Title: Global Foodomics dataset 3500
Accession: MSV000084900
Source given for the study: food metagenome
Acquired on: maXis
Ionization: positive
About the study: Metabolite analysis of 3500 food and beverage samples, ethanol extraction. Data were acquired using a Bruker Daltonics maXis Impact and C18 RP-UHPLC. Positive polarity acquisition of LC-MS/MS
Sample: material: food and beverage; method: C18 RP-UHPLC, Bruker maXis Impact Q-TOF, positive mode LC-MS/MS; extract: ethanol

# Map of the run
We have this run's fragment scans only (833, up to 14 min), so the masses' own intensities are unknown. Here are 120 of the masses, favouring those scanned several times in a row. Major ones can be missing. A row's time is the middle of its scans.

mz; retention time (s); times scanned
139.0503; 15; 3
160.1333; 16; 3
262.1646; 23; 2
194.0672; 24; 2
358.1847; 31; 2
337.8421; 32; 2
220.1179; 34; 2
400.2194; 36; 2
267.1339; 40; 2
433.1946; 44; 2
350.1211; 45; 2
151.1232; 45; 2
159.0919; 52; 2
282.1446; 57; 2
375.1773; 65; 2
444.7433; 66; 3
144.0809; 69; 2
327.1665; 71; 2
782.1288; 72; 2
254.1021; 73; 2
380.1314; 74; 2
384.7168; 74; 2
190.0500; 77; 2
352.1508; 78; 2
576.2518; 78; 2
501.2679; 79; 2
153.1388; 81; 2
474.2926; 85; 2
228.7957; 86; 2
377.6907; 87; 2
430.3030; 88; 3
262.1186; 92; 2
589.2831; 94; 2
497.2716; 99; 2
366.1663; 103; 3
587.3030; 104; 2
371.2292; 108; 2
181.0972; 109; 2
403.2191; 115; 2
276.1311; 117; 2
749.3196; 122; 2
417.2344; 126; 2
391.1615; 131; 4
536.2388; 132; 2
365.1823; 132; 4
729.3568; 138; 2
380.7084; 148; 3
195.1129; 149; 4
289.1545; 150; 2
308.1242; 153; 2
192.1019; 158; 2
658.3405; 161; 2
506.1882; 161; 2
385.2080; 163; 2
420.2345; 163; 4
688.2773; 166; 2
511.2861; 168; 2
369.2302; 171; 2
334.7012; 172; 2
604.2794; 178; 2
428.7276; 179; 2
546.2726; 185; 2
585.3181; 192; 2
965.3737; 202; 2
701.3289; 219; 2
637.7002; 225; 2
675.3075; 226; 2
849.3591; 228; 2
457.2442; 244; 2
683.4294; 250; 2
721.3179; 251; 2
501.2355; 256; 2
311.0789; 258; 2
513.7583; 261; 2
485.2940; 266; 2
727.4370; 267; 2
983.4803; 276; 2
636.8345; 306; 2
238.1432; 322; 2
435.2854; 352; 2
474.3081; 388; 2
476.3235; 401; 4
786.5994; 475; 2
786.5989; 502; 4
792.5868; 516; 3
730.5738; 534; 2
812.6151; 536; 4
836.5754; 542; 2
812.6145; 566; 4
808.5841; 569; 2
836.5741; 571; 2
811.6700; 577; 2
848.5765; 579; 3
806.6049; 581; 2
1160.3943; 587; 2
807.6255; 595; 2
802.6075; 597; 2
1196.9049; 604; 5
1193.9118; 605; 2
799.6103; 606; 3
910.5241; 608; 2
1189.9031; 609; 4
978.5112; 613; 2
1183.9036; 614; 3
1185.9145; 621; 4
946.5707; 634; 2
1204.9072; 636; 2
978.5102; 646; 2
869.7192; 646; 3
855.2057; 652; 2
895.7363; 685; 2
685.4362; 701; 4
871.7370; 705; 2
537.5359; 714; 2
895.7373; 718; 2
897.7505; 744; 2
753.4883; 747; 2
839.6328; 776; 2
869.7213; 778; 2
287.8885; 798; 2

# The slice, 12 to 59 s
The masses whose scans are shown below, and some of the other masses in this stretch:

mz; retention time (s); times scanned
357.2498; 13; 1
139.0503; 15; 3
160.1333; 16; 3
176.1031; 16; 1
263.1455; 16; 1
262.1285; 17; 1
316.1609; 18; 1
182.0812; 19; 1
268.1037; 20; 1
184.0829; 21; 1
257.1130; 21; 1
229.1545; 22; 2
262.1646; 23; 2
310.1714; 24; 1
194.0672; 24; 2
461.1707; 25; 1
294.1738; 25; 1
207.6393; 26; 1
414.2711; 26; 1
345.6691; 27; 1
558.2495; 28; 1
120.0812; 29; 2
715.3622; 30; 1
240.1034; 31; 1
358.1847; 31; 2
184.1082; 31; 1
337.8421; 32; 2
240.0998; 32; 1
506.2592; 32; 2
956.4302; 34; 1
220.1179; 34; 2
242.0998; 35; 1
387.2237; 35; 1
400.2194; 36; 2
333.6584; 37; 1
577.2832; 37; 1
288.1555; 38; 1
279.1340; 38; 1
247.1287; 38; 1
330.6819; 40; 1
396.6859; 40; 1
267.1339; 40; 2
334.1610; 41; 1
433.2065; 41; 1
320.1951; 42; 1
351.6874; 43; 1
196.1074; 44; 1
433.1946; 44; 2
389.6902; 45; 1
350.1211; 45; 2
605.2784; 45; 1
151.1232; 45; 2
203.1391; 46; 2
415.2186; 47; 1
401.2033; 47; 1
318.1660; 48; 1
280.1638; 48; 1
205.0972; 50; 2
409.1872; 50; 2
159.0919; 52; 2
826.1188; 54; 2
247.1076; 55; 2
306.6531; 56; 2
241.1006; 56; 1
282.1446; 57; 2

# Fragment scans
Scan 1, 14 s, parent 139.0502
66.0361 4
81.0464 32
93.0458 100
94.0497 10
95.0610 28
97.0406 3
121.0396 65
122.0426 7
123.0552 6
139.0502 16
Neutral formula C6H6N2O2 ([M+H]+); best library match Urocanic acid, SMILES O=C(O)C=Cc1c[nH]cn1. (Azoles).
Peak assignments:
  93.0458 C5H5N2+
  95.0610 C5H7N2+
  97.0406 C4H5N2O+
  121.0396 C6H5N2O+
  139.0502 C6H7N2O2+ (precursor)

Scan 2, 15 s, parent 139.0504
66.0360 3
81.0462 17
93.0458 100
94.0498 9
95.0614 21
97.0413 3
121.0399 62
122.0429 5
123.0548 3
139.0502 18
C6H6N2O2, seen as [M+H]+. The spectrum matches Urocanic acid, O=C(O)C=Cc1c[nH]cn1 (MSI level 2). Belongs to Organoheterocyclic compounds > Azoles.
Peak assignments:
  93.0458 C5H5N2+
  95.0614 C5H7N2+
  121.0399 C6H5N2O+
  139.0502 C6H7N2O2+ (precursor)

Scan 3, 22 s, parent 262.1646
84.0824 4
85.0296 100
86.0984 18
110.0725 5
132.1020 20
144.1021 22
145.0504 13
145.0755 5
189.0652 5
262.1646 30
[M+H]+ of CAR 5:0;O, C12H23NO5 (rule-based lipid annotation).
Peak assignments:
  85.0296 C4H5O2+
  132.1020 C6H14NO2+
  144.1021 C7H14NO2+
  145.0504 C6H9O4+
  262.1646 C12H24NO5+ (precursor)

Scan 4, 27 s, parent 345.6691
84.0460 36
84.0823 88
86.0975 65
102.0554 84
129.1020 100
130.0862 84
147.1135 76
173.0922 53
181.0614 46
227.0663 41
Low-mass fragments fit 102.0554 C4H8NO2+.

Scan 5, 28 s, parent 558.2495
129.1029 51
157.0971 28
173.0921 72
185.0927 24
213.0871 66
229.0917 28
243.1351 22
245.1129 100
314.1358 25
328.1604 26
Low-mass fragments fit 173.0921 C7H13N2O3+. Tentative formulas, best first: C21H40N3O14+ 0.14.

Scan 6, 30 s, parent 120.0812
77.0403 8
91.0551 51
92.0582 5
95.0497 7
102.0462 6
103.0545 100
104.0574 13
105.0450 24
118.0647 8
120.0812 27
The ion is C8H10N+.
Peak assignments:
  91.0551 C7H7+
  103.0545 C8H7+
  120.0812 C8H10N+ (precursor)

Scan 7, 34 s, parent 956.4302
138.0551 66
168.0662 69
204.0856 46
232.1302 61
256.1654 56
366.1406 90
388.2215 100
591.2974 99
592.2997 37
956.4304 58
Low-mass fragments fit 168.0662 C8H10NO3+, 138.0551 C7H8NO2+.

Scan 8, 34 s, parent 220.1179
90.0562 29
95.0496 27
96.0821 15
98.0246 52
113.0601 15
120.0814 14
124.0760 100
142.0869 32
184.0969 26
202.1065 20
C9H17NO5, [M+H]+: pantothenic acid or an isomer (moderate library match). CC(C)(CO)C(O)C(=O)NCCC(=O)O. Class: Organooxygen compounds.
Peak assignments:
  95.0496 C6H7O+
  98.0246 C4H4NO2+
  113.0601 C6H9O2+
  124.0760 C7H10NO+
  142.0869 C7H12NO2+
  184.0969 C9H14NO3+

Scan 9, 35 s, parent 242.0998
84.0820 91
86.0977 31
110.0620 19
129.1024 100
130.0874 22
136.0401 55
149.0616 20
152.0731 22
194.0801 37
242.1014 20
Elutes with scan 8, and together they fit one molecule, C9H17NO5, as [M+H]+ there and [M+Na]+ here. The ion is then C9H17NNaO5+.
Peak assignments:
  84.0820 C5H10N+
  130.0874 C6H12NO2+
  136.0401 C7H6NO2+
  194.0801 C8H13NNaO3+
  242.1014 C9H17NNaO5+ (precursor)

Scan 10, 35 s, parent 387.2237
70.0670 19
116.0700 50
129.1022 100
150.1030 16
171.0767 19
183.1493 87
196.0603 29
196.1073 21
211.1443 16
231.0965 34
Low-mass fragments fit 171.0767 C7H11N2O3+, 150.1030 C8H12N3+. Tentative formulas, best first: C17H31N4O6+ 0.32.

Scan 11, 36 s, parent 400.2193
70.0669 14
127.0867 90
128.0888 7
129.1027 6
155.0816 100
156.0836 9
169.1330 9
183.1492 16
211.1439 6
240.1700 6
Ion C17H30N5O6+, likely [M+H]+ of C17H29N5O6; structure open. Class: Polypeptides.
Structure candidates for C17H29N5O6 [M+H]+, most likely first:
  0.07 CC(C)CC(NC(=O)C1CCCN1C(=O)CN)C(=O)NC(CC(N)=O)C(=O)O (in silico)
  0.03 CCC(C)C(NC(=O)C1CCCN1C(=O)CN)C(=O)NC(CC(N)=O)C(=O)O (in silico)
  0.90 other
Peak assignments:
  127.0867 C6H11N2O+
  155.0816 C7H11N2O2+
  183.1492 C10H19N2O+
  211.1439 C11H19N2O2+

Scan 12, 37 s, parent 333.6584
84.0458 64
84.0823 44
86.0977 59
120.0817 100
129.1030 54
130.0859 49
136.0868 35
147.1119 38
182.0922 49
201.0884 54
Low-mass fragments fit 120.0817 C8H10N+. Possible markers: 120.0817 (phenylalanine immonium).

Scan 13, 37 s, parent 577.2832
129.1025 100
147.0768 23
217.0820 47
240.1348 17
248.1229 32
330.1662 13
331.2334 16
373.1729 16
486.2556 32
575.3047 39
Low-mass fragments fit 147.0768 C5H11N2O3+.

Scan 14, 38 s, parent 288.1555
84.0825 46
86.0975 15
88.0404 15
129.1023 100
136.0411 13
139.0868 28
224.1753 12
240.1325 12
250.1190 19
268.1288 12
Tentative composition C12H22N3O5+.
Peak assignments:
  86.0975 C5H12N+
  88.0404 C3H6NO2+
  139.0868 C7H11N2O+

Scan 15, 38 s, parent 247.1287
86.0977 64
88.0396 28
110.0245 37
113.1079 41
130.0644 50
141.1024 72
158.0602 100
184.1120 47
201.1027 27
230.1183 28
[M+H]+ of C10H18N2O5; a weak lead is aspartylleucine, CC(C)CC(NC(=O)C(N)CC(=O)O)C(=O)O or something close to it. Class: Carboxylic acids and derivatives. This scan alone may not settle the call.
Peak assignments:
  88.0396 C3H6NO2+
  110.0245 C5H4NO2+
  113.1079 C6H13N2+
  141.1024 C7H13N2O+
  158.0602 C10H8NO+

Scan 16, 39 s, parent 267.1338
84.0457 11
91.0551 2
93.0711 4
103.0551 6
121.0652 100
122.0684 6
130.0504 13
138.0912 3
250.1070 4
[M+H]+ of C13H18N2O4, probably gamma-glutamyltyramine, NC(CCC(=O)NCCc1ccc(O)cc1)C(=O)O. Class: Carboxylic acids and derivatives.
Structure candidates for C13H18N2O4 [M+H]+, most likely first:
  0.71 gamma-glutamyltyramine, NC(CCC(=O)NCCc1ccc(O)cc1)C(=O)O
  0.03 NC(=O)CCC(NCCc1ccc(O)cc1)C(=O)O
  0.26 other
Peak assignments:
  93.0711 C7H9+
  103.0551 C8H7+
  121.0652 C8H9O+ from *CCc1ccc(O)cc1
  130.0504 C5H8NO3+ from *C(=O)CCC(N)C(=O)O
  250.1070 C13H16NO4+

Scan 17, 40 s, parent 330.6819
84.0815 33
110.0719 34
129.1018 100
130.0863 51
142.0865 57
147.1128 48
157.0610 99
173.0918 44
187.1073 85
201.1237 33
Low-mass fragments fit 84.0815 C5H10N+. Possible markers: 84.0815 (lysine or pipecolate immonium).

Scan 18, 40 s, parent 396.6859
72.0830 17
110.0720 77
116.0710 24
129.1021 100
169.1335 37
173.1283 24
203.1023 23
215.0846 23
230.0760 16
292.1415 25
Low-mass fragments fit 116.0710 C5H10NO2+.

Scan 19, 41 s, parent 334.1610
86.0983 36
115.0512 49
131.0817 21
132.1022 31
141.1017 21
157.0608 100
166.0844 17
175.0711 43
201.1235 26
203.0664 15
Ion C13H24N3O7+, likely [M+H]+ of C13H23N3O7; structure open.
Structure candidates for C13H23N3O7 [M+H]+, most likely first:
  0.08 Ser-Asp-Leu, CC(C)CC(NC(=O)C(CC(=O)O)NC(=O)C(N)CO)C(=O)O
  0.04 Ser-Asp-Ile, CCC(C)C(NC(=O)C(CC(=O)O)NC(=O)C(N)CO)C(=O)O
  0.88 other
Peak assignments:
  115.0512 C4H7N2O2+
  131.0817 C5H11N2O2+
  132.1022 C6H14NO2+
  141.1017 C7H13N2O+
  157.0608 C6H9N2O3+
  175.0711 C6H11N2O4+
  201.1235 C9H17N2O3+
  203.0664 C7H11N2O5+

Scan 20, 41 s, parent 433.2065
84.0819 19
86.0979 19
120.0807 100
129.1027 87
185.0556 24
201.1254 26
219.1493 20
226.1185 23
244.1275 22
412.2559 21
Low-mass fragments fit 120.0807 C8H10N+. Possible markers: 120.0807 (phenylalanine immonium).

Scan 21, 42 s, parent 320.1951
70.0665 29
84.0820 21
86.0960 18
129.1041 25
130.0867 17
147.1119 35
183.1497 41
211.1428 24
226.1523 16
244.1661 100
Low-mass fragments fit 130.0867 C6H12NO2+, 86.0960 C5H12N+. Possible markers: 86.0960 (leucine or isoleucine immonium).

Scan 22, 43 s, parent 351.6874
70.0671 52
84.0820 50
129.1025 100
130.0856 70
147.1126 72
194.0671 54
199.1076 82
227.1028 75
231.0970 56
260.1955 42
Low-mass fragments fit 147.1126 C6H15N2O2+.

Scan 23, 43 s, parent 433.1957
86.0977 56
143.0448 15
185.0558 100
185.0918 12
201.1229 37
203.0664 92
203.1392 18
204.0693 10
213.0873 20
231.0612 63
Ion C17H29N4O9+, likely [M+H]+ of C17H28N4O9; structure open. Class: Polypeptides.
Structure candidates for C17H28N4O9 [M+H]+, most likely first:
  0.15 CC(C)CC(NC(=O)C(CC(=O)O)NC(=O)C(N)CC(=O)O)C(=O)NC(C)C(=O)O (in silico)
  0.03 CCC(C)C(NC(=O)C(CC(=O)O)NC(=O)C(N)CC(=O)O)C(=O)NC(C)C(=O)O (in silico)
  0.82 other
Peak assignments:
  143.0448 C5H7N2O3+
  185.0558 C7H9N2O4+
  185.0918 C8H13N2O3+
  201.1229 C9H17N2O3+
  203.0664 C7H11N2O5+
  203.1392 C9H19N2O3+
  213.0873 C9H13N2O4+
  231.0612 C8H11N2O6+

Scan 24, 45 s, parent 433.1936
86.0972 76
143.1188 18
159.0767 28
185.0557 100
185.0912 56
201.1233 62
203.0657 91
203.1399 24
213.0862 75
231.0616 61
Ion C17H29N4O9+, likely [M+H]+ of C17H28N4O9; structure open. Class: Polypeptides.
Structure candidates for C17H28N4O9 [M+H]+, most likely first:
  0.15 CC(C)CC(NC(=O)C(CC(=O)O)NC(=O)C(N)CC(=O)O)C(=O)NC(C)C(=O)O (in silico)
  0.03 CCC(C)C(NC(=O)C(CC(=O)O)NC(=O)C(N)CC(=O)O)C(=O)NC(C)C(=O)O (in silico)
  0.82 other
Peak assignments:
  86.0972 C5H12N+
  143.1188 C7H15N2O+
  159.0767 C6H11N2O3+
  185.0557 C7H9N2O4+
  201.1233 C9H17N2O3+
  203.0657 C7H11N2O5+
  203.1399 C9H19N2O3+
  231.0616 C8H11N2O6+

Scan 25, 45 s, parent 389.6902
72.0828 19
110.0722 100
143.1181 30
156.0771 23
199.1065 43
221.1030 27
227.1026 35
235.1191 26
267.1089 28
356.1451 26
Low-mass fragments fit 156.0771 C6H10N3O2+, 143.1181 C7H15N2O+.

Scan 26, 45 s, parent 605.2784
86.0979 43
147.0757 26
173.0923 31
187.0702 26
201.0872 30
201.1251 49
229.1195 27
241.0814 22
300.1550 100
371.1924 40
Ion C24H41N6O12+, likely [M+H]+ of C24H40N6O12; structure open. Class: Polypeptides.
Peak assignments:
  173.0923 C7H13N2O3+
  187.0702 C5H9N5O3+•
  201.0872 C8H13N2O4+

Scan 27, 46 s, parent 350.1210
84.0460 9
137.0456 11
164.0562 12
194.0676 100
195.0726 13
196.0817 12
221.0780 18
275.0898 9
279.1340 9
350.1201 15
Tentative composition C13H16N7O5+.
Peak assignments:
  194.0676 C7H8N5O2+
  221.0780 C8H9N6O2+
  275.0898 C11H11N6O3+
  350.1201 C13H16N7O5+ (precursor)

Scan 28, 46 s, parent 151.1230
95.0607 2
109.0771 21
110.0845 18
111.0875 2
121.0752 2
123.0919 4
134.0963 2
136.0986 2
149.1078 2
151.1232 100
The ion is C9H15N2+.
Peak assignments:
  95.0607 C5H7N2+
  109.0771 C6H9N2+
  123.0919 C7H11N2+
  134.0963 C9H12N+
  151.1232 C9H15N2+ (precursor)

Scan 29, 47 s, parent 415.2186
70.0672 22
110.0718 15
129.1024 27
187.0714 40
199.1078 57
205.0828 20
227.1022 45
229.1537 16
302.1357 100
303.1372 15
Ion C18H31N4O7+, likely [M+H]+ of C18H30N4O7; structure open.
Structure candidates for C18H30N4O7 [M+H]+, most likely first:
  0.09 CCC(C)C(N)C(=O)N1CCCC1C(=O)NC(CCC(=O)O)C(=O)NCC(=O)O (in silico)
  0.07 CC(C)CC(N)C(=O)N1CCCC1C(=O)NC(CCC(=O)O)C(=O)NCC(=O)O (in silico)
  0.84 other
Peak assignments:
  110.0718 C5H8N3+
  187.0714 C7H11N2O4+
  199.1078 C9H15N2O3+
  205.0828 C7H13N2O5+
  227.1022 C10H15N2O4+
  302.1357 C12H20N3O6+

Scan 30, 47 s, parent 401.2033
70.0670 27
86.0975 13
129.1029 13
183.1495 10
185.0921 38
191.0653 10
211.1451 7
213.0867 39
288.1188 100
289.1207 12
Ion C17H29N4O7+, likely [M+H]+ of C17H28N4O7; structure open.
Peak assignments:
  86.0975 C5H12N+
  183.1495 C10H19N2O+
  185.0921 C8H13N2O3+
  211.1451 C11H19N2O2+
  213.0867 C9H13N2O4+
  288.1188 C11H18N3O6+

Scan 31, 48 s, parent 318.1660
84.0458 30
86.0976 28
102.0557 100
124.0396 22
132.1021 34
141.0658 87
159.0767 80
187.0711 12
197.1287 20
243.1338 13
Ion C13H24N3O6+, likely [M+H]+ of C13H23N3O6; structure open. Class: Carboxylic acids and derivatives.
Structure candidates for C13H23N3O6 [M+H]+, most likely first:
  0.12 Gly-Glu-Leu, CC(C)CC(NC(=O)C(CCC(=O)O)NC(=O)CN)C(=O)O
  0.08 Gly-Glu-Ile, CCC(C)C(NC(=O)C(CCC(=O)O)NC(=O)CN)C(=O)O
  0.80 other
Peak assignments:
  102.0557 C4H8NO2+
  124.0396 C6H6NO2+
  132.1021 C6H14NO2+
  141.0658 C6H9N2O2+
  159.0767 C6H11N2O3+
  187.0711 C7H11N2O4+
  197.1287 C10H17N2O2+
  243.1338 C11H19N2O4+

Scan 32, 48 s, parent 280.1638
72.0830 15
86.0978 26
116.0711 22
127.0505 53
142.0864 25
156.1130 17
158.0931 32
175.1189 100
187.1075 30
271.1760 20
Low-mass fragments fit 156.1130 C7H14N3O+, 142.0864 C7H12NO2+, 127.0505 C5H7N2O2+, 116.0711 C5H10NO2+.

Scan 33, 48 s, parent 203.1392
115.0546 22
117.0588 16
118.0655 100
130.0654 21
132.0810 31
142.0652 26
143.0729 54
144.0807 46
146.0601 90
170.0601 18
[M+H]+ of C9H18N2O3; a weak lead is Ala-Leu, CC(C)CC(NC(=O)C(C)N)C(=O)O or something close to it. Much of the strong signal is not assigned to this ion.

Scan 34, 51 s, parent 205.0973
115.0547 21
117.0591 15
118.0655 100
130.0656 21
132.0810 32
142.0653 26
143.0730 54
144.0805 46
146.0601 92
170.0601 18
C11H12N2O2, seen as [M+H]+. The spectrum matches Tryptophan, NC(Cc1c[nH]c2ccccc12)C(=O)O (MSI level 2). (Organoheterocyclic compounds > Indoles and derivatives).
Peak assignments:
  115.0547 C9H7+
  118.0655 C8H8N+ from *c1c[nH]c2ccccc12
  130.0656 C9H8N+ indolylmethyl (quinolinium)
  132.0810 C9H10N+ from *Cc1c[nH]c2ccccc12
  142.0653 C10H8N+
  143.0730 C10H9N+•
  144.0805 C10H10N+
  146.0601 C9H8NO+
  170.0601 C11H8NO+

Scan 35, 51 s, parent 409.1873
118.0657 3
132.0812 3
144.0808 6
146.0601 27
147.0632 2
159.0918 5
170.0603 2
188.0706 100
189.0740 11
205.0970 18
Appears at about the same time as scan 34, and the two masses fit one molecule, C11H12N2O2, as [M+H]+ there and [2M+H]+ here. That would make the ion C22H25N4O4+.
Peak assignments:
  144.0808 C10H10N+
  146.0601 C9H8NO+
  159.0918 C10H11N2+
  188.0706 C11H10NO2+
  205.0970 C11H13N2O2+

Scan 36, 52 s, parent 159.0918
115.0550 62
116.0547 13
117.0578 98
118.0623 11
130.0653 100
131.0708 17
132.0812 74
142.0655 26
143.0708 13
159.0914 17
Ion C10H11N2+, likely [M+H]+ of C10H10N2; structure open. Class: Indoles and derivatives.
Structure candidates for C10H10N2 [M+H]+, most likely first:
  0.39 1,2,3,4-tetrahydropyrrolo[2,3-b]indole, c1ccc2c3c([nH]c2c1)NCC3
  0.10 3-(aziridin-2-yl)-1H-indole, c1ccc2c(C3CN3)c[nH]c2c1
  0.06 2-(1H-indol-3-yl)ethanimine, N=CCc1c[nH]c2ccccc12
  0.45 other
Peak assignments:
  115.0550 C9H7+
  117.0578 C8H7N+•
  130.0653 C9H8N+
  132.0812 C9H10N+
  142.0655 C10H8N+
  159.0914 C10H11N2+ (precursor)

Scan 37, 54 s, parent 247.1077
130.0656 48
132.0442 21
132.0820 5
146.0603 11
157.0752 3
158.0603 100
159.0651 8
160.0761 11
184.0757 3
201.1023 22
Ion C13H15N2O3+, likely [M+H]+ of C13H14N2O3; structure open. Class: Carboxylic acids and derivatives.
Structure candidates for C13H14N2O3 [M+H]+, most likely first:
  0.10 CC1NC(C(=O)O)CC12C(=O)Nc1ccccc12 (in silico)
  0.03 CC1NC(C)C2(OC1=O)C(=O)Nc1ccccc12 (in silico)
  0.87 other
Peak assignments:
  130.0656 C9H8N+
  132.0442 C8H6NO+
  132.0820 C9H10N+
  146.0603 C9H8NO+
  158.0603 C10H8NO+
  160.0761 C10H10NO+
  201.1023 C12H13N2O+

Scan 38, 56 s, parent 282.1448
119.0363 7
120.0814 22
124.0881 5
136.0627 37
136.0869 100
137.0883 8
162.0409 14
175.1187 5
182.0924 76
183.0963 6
Mass differences fit C6H10O4 to 136.0869. Low-mass fragments fit 136.0869 C7H10N3+, 120.0814 C8H10N+. Possible markers: 120.0814 (phenylalanine immonium).

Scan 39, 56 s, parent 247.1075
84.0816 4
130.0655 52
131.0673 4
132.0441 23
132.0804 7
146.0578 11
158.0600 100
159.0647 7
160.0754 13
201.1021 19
Ion C13H15N2O3+, likely [M+H]+ of C13H14N2O3; structure open. Class: Carboxylic acids and derivatives.
Structure candidates for C13H14N2O3 [M+H]+, most likely first:
  0.10 CC1NC(C(=O)O)CC12C(=O)Nc1ccccc12 (in silico)
  0.03 CC1NC(C)C2(OC1=O)C(=O)Nc1ccccc12 (in silico)
  0.87 other
Peak assignments:
  84.0816 C5H10N+
  130.0655 C9H8N+
  132.0441 C8H6NO+
  132.0804 C9H10N+
  158.0600 C10H8NO+
  160.0754 C10H10NO+
  201.1021 C12H13N2O+

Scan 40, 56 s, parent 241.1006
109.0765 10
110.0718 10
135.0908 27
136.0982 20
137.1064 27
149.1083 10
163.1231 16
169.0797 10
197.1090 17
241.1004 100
Low-mass fragments fit 163.1231 C10H15N2+, 149.1083 C9H13N2+, 109.0765 C6H9N2+.

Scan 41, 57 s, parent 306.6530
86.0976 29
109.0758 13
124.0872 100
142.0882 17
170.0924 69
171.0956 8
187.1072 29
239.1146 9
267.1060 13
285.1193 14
Unknown.

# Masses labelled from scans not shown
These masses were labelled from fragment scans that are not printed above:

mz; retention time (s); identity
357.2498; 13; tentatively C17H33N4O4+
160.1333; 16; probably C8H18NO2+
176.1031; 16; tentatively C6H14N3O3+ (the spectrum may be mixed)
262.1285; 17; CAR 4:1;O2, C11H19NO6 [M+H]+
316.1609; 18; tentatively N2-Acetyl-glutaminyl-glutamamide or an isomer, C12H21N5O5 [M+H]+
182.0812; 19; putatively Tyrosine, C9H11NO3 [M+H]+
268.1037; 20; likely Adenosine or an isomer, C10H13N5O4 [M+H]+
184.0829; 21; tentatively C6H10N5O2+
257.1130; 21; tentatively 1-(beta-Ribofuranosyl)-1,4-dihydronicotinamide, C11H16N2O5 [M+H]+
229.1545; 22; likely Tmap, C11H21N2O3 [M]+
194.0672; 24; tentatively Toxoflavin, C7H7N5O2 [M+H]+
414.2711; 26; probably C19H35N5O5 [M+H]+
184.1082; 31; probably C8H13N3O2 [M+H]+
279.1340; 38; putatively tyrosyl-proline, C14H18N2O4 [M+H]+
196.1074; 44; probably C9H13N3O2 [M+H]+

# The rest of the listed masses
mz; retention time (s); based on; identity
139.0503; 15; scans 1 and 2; putatively Urocanic acid, C6H6N2O2 [M+H]+
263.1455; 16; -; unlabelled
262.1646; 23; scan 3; CAR 5:0;O, C12H23NO5 [M+H]+
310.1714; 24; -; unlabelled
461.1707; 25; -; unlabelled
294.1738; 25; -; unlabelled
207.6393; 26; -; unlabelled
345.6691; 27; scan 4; unlabelled
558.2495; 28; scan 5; unlabelled
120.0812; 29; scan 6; C8H10N+
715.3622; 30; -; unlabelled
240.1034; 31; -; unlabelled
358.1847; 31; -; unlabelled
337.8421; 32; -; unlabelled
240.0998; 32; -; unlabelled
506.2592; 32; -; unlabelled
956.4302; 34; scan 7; unlabelled
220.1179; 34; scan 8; tentatively pantothenic acid or an isomer, C9H17NO5 [M+H]+
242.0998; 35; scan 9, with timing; probably [M+Na]+ of the molecule that gives 220.1179 (tentatively pantothenic acid or an isomer)
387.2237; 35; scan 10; unlabelled
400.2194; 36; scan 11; probably C17H29N5O6 [M+H]+
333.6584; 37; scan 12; unlabelled
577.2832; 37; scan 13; unlabelled
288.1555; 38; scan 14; tentatively C12H22N3O5+
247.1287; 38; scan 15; tentatively aspartylleucine or an isomer, C10H18N2O5 [M+H]+
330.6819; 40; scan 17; unlabelled
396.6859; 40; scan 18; unlabelled
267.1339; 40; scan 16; likely gamma-glutamyltyramine, C13H18N2O4 [M+H]+
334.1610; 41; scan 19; probably C13H23N3O7 [M+H]+
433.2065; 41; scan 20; unlabelled
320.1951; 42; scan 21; unlabelled
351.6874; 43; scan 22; unlabelled
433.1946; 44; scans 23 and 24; probably C17H28N4O9 [M+H]+
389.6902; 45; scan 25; unlabelled
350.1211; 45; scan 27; tentatively C13H16N7O5+
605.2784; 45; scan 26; probably C24H40N6O12 [M+H]+
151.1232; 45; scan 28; C9H15N2+
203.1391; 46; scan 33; tentatively Ala-Leu or an isomer, C9H18N2O3 [M+H]+ (the spectrum may be mixed)
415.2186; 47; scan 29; probably C18H30N4O7 [M+H]+
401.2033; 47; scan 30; probably C17H28N4O7 [M+H]+
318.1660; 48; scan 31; probably C13H23N3O6 [M+H]+
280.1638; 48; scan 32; unlabelled
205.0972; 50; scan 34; putatively Tryptophan, C11H12N2O2 [M+H]+
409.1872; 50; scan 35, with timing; probably [2M+H]+ of the molecule that gives 205.0972 (putatively Tryptophan)
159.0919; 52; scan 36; probably C10H10N2 [M+H]+
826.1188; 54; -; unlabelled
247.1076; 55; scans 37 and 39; probably C13H14N2O3 [M+H]+
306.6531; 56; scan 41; unlabelled
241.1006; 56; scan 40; unlabelled
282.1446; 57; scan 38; unlabelled

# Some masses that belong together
- At 34 s, 2 masses probably come from one molecule, tentatively pantothenic acid or an isomer (C9H17NO5): 220.1179 [M+H]+ and 242.0998 [M+Na]+.
- At 50 s, 2 masses probably come from one molecule, putatively Tryptophan (C11H12N2O2): 205.0972 [M+H]+ and 409.1872 [2M+H]+.